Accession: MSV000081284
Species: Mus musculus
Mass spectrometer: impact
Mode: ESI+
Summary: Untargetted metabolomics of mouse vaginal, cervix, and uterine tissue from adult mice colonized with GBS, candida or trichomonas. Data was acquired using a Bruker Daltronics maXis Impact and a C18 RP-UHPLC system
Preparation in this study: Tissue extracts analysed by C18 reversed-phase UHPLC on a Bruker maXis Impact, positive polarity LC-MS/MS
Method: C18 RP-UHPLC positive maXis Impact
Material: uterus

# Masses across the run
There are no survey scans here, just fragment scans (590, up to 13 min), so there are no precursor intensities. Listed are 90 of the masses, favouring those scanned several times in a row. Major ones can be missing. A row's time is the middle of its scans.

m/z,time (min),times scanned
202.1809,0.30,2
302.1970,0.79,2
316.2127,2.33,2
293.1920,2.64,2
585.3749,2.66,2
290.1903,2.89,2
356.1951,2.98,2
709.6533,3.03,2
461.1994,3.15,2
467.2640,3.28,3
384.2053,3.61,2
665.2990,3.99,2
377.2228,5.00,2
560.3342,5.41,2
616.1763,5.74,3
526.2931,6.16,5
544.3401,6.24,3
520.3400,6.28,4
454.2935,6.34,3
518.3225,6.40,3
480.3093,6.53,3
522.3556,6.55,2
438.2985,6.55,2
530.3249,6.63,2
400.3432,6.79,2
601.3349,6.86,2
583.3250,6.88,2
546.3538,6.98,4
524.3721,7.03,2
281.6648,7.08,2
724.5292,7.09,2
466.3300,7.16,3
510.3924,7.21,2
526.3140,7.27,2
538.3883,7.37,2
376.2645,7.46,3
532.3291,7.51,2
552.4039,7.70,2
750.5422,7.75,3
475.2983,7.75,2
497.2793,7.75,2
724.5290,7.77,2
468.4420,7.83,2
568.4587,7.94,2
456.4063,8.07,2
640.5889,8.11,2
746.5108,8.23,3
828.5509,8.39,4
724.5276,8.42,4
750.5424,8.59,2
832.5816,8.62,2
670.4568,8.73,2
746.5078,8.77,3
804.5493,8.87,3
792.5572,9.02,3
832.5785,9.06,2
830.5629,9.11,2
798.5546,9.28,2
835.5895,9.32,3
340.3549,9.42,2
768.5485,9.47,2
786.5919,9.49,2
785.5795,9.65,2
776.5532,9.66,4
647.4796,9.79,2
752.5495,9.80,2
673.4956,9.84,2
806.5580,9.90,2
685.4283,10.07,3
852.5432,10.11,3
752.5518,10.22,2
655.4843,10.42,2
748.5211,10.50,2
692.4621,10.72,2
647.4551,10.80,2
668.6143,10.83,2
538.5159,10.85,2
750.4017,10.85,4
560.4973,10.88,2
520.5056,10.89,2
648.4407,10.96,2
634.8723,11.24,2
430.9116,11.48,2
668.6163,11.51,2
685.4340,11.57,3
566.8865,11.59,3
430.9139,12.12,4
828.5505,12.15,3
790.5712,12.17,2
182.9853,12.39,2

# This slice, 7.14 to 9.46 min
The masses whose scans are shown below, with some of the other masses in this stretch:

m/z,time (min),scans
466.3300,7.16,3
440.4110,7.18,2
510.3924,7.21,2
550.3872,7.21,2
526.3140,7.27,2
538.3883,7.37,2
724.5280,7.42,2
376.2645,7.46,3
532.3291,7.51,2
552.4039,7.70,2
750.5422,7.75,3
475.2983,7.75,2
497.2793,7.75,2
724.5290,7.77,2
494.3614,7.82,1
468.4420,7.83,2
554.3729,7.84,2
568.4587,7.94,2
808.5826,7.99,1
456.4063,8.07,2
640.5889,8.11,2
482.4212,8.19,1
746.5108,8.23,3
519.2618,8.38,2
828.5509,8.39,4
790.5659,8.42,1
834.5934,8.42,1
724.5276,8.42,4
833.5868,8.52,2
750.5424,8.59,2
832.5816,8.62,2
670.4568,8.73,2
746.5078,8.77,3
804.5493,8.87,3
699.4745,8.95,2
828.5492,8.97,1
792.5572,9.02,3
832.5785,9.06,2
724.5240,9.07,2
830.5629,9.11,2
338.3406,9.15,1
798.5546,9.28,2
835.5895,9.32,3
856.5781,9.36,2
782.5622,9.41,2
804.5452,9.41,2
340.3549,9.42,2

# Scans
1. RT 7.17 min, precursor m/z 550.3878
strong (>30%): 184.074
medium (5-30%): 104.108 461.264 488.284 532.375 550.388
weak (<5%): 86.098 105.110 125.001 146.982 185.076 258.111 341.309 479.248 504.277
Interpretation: Lipid LPC 20:1 (C28H56NO7P, [M+H]+); chains and positions are not fixed. A better scan would help confirm this. (p = 0.91).
Assigned peaks:
  104.108 C5H14NO+
  550.388 C28H57NO7P+ (precursor)

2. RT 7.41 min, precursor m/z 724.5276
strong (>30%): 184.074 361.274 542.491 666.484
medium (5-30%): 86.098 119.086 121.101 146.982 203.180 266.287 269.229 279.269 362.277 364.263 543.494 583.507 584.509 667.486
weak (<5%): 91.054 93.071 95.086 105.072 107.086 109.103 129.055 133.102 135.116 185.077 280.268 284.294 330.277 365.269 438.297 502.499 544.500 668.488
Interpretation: The ion is C41H75NO7P+.

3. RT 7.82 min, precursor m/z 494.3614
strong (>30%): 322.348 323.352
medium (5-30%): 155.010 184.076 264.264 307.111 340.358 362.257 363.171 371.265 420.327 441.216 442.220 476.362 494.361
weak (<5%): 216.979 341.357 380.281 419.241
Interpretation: Likely the lipid LPE O-20:1 (C25H52NO6P, [M+H]+). A better scan would help confirm this. (p = 0.72).
Assigned peaks:
  322.348 C22H44N+ (C3H9O6P lost)
  340.358 C22H46NO+ (C3H7O5P lost)
  420.327 C22H47NO4P+ (C3H6O2 lost)
  494.361 C25H53NO6P+ (precursor)

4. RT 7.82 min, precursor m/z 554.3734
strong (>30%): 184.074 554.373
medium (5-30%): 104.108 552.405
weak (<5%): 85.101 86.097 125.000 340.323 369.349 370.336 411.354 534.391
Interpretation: Fragments with one fitting formula: 104.108 C5H14NO+, 86.097 C5H12N+, 85.101 C6H13+.

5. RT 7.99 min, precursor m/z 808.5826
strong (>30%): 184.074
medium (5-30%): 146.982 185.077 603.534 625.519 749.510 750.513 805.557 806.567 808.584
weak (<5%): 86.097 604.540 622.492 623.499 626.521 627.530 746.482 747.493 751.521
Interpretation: Tentatively the lipid PC 38:6 (C46H80NO8P, [M+H]+). The selected precursor is its M+2 isotope peak. (p = 0.52)

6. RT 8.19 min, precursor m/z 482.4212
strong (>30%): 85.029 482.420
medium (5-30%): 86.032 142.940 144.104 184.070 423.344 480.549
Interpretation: Tentative composition C29H56NO4+. (p = 0.64). Class: Fatty Acyls.
Assigned peaks:
  85.029 C4H5O2+
  482.420 C29H56NO4+ (precursor)

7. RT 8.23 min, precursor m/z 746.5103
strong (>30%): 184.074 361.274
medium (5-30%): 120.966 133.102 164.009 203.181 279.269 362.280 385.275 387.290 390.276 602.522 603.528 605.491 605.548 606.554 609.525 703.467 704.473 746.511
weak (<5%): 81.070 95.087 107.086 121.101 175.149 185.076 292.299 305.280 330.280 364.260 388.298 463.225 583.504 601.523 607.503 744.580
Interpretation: Tentative composition C41H74NNaO7P+. (p = 0.59).
Assigned peaks:
  121.101 C9H13+
  133.102 C10H13+
  164.009 C2H8NNaO4P+
  203.181 C15H23+
  279.269 C19H35O+
  390.276 C18H42NNaO4P+
  463.225 C23H37NaO6P+
  605.491 C39H66NaO3+ (C2H8NO4P lost)
  609.525 C39H70NaO3+ (C2H4NO4P lost)
  746.511 C41H74NNaO7P+ (precursor)

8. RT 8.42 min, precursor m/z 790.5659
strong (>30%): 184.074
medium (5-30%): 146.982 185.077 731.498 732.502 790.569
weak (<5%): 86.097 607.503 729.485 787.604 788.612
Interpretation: C42H81NO10P+; most likely C42H80NO10P as [M+H]+. No structure assigned. (p = 0.83) Class: Glycerophospholipids. A better scan would help confirm this.

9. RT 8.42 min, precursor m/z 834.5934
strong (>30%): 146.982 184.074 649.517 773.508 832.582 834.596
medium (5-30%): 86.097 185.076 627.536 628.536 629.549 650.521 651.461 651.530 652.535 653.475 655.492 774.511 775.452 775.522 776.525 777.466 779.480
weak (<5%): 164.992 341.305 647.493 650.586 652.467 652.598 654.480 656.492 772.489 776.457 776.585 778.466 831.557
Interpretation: Neutral losses: C3H9N to 775.522. Fragments with one fitting formula: 86.097 C5H12N+.

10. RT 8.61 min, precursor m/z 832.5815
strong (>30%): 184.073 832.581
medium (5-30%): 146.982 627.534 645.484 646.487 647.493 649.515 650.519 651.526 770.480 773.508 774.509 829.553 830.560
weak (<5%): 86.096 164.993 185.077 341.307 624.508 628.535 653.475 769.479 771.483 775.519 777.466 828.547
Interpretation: Tentative composition C46H84NNaO8P+. (p = 0.61). Class: Glycerophospholipids.
Assigned peaks:
  86.096 C5H12N+
  146.982 C2H5NaO4P+
  774.509 C42H74NNaO8P+ (C4H10 lost)
  832.581 C46H84NNaO8P+ (precursor)

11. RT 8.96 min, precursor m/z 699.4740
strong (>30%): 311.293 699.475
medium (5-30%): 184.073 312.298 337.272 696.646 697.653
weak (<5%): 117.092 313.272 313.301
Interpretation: Tentative composition C37H68N2O8P+. A better scan would help confirm this.

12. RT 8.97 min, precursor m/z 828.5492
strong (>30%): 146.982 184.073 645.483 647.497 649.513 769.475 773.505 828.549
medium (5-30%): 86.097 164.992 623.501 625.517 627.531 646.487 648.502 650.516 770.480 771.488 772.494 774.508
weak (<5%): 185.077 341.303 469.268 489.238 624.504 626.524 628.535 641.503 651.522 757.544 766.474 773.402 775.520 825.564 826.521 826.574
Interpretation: Tentative composition C46H80NNaO8P+. (p = 0.53).
Assigned peaks:
  86.097 C5H12N+
  146.982 C2H5NaO4P+
  771.488 C42H71NNaO8P+•
  828.549 C46H80NNaO8P+ (precursor)

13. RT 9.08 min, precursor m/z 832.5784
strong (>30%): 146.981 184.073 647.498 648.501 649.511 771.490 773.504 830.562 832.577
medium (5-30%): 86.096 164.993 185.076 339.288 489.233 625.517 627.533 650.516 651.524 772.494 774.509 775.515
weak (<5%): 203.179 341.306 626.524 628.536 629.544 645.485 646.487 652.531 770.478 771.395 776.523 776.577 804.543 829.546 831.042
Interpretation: Neutral losses: C3H9N to 773.504. Fragments with one fitting formula: 86.096 C5H12N+.

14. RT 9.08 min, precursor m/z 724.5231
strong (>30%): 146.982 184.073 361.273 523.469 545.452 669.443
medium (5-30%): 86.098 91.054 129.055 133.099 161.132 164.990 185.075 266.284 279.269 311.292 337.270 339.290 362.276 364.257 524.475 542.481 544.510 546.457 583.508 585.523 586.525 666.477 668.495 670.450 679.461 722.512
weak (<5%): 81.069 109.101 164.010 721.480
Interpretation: Tentative composition C39H76NNaO7P+. (p = 0.82). Class: Glycerophospholipids. This ion alone may not settle the call.
Assigned peaks:
  81.069 C6H9+
  86.098 C5H12N+
  91.054 C7H7+
  109.101 C8H13+
  129.055 C6H9O3+
  146.982 C2H5NaO4P+
  164.010 C2H8NNaO4P+
  266.284 C18H36N+
  279.269 C19H35O+
  361.273 C21H38NaO3+
  583.508 C37H68NaO3+ (C2H8NO4P lost)
  585.523 C37H70NaO3+ (C2H6NO4P lost)

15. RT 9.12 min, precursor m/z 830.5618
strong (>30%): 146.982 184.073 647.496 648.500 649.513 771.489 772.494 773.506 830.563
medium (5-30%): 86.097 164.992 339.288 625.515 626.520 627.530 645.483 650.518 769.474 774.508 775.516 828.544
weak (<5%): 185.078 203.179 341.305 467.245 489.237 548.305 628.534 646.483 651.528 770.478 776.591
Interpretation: Tentatively the lipid PC 38:6 (C46H80NO8P, [M+Na]+). The selected precursor is its M+2 isotope peak. (p = 0.50)

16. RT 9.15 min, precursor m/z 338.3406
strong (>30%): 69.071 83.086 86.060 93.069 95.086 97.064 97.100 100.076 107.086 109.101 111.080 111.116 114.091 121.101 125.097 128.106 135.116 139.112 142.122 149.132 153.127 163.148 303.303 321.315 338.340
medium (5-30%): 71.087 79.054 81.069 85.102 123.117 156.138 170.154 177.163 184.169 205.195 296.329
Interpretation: Neutral losses: NH3 to 321.315, H2O + NH3 to 303.303. Fragments with one fitting formula: 123.117 C9H15+, 111.116 C8H15+, 109.101 C8H13+, 107.086 C8H11+, 95.086 C7H11+, 86.060 C4H8NO+, 85.102 C6H13+, 83.086 C6H11+, 81.069 C6H9+, 79.054 C6H7+, 71.087 C5H11+, 69.071 C5H9+.

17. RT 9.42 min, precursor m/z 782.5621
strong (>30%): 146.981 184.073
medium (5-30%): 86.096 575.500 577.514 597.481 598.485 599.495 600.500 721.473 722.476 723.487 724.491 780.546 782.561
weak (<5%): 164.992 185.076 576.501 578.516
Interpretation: Tentative composition C42H80NNaO8P+. The selected precursor is its M+2 isotope peak.

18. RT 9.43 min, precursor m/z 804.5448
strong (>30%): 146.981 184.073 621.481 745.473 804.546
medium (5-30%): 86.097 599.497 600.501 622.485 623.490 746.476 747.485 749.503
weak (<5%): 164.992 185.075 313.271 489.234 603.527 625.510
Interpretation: Neutral losses: C3H9N to 745.473. Fragments with one fitting formula: 86.097 C5H12N+.

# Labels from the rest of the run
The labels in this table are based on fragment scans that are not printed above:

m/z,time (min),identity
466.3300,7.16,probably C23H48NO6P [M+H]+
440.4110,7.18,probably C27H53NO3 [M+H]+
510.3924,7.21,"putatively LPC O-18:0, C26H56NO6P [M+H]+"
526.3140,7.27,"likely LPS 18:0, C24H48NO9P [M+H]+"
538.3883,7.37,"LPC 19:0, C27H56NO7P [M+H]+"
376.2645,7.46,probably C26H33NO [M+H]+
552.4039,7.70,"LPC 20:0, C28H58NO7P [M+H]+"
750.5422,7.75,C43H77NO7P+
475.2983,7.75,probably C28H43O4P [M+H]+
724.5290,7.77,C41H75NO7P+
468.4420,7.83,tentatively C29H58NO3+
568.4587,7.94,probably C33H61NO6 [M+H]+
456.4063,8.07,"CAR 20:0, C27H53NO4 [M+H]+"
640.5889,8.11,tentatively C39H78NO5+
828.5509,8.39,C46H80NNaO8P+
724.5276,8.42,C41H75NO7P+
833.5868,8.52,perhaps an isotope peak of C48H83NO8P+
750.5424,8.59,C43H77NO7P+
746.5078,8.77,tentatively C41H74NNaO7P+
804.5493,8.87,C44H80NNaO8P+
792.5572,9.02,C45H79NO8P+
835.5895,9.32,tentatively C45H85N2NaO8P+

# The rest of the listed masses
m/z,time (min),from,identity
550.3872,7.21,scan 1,"likely LPC 20:1, C28H56NO7P [M+H]+"
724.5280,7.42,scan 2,probably C41H75NO7P+
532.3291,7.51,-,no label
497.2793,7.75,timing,probably [M+Na]+ of the molecule that gives 475.2983 (C28H43O4P)
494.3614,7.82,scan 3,"likely LPE O-20:1, C25H52NO6P [M+H]+"
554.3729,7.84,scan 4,no label
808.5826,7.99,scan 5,perhaps an isotope peak of C46H81NO8P+
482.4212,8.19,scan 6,tentatively C29H56NO4+
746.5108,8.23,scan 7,tentatively C41H74NNaO7P+
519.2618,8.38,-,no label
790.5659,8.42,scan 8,probably C42H80NO10P [M+H]+
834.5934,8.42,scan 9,no label
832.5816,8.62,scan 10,tentatively C46H84NNaO8P+
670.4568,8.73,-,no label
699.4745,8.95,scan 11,tentatively C37H68N2O8P+
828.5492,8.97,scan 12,tentatively C46H80NNaO8P+
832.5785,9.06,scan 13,no label
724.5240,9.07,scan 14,tentatively C39H76NNaO7P+
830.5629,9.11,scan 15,perhaps an isotope peak of C46H80NNaO8P+
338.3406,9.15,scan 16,no label
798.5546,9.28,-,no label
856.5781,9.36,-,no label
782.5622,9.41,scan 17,perhaps an isotope peak of C42H80NNaO8P+
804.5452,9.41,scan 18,no label
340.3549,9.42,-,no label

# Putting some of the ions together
- At 7.75 min, 2 masses probably come from one molecule, C28H43O4P: 475.2983 [M+H]+ and 497.2793 [M+Na]+.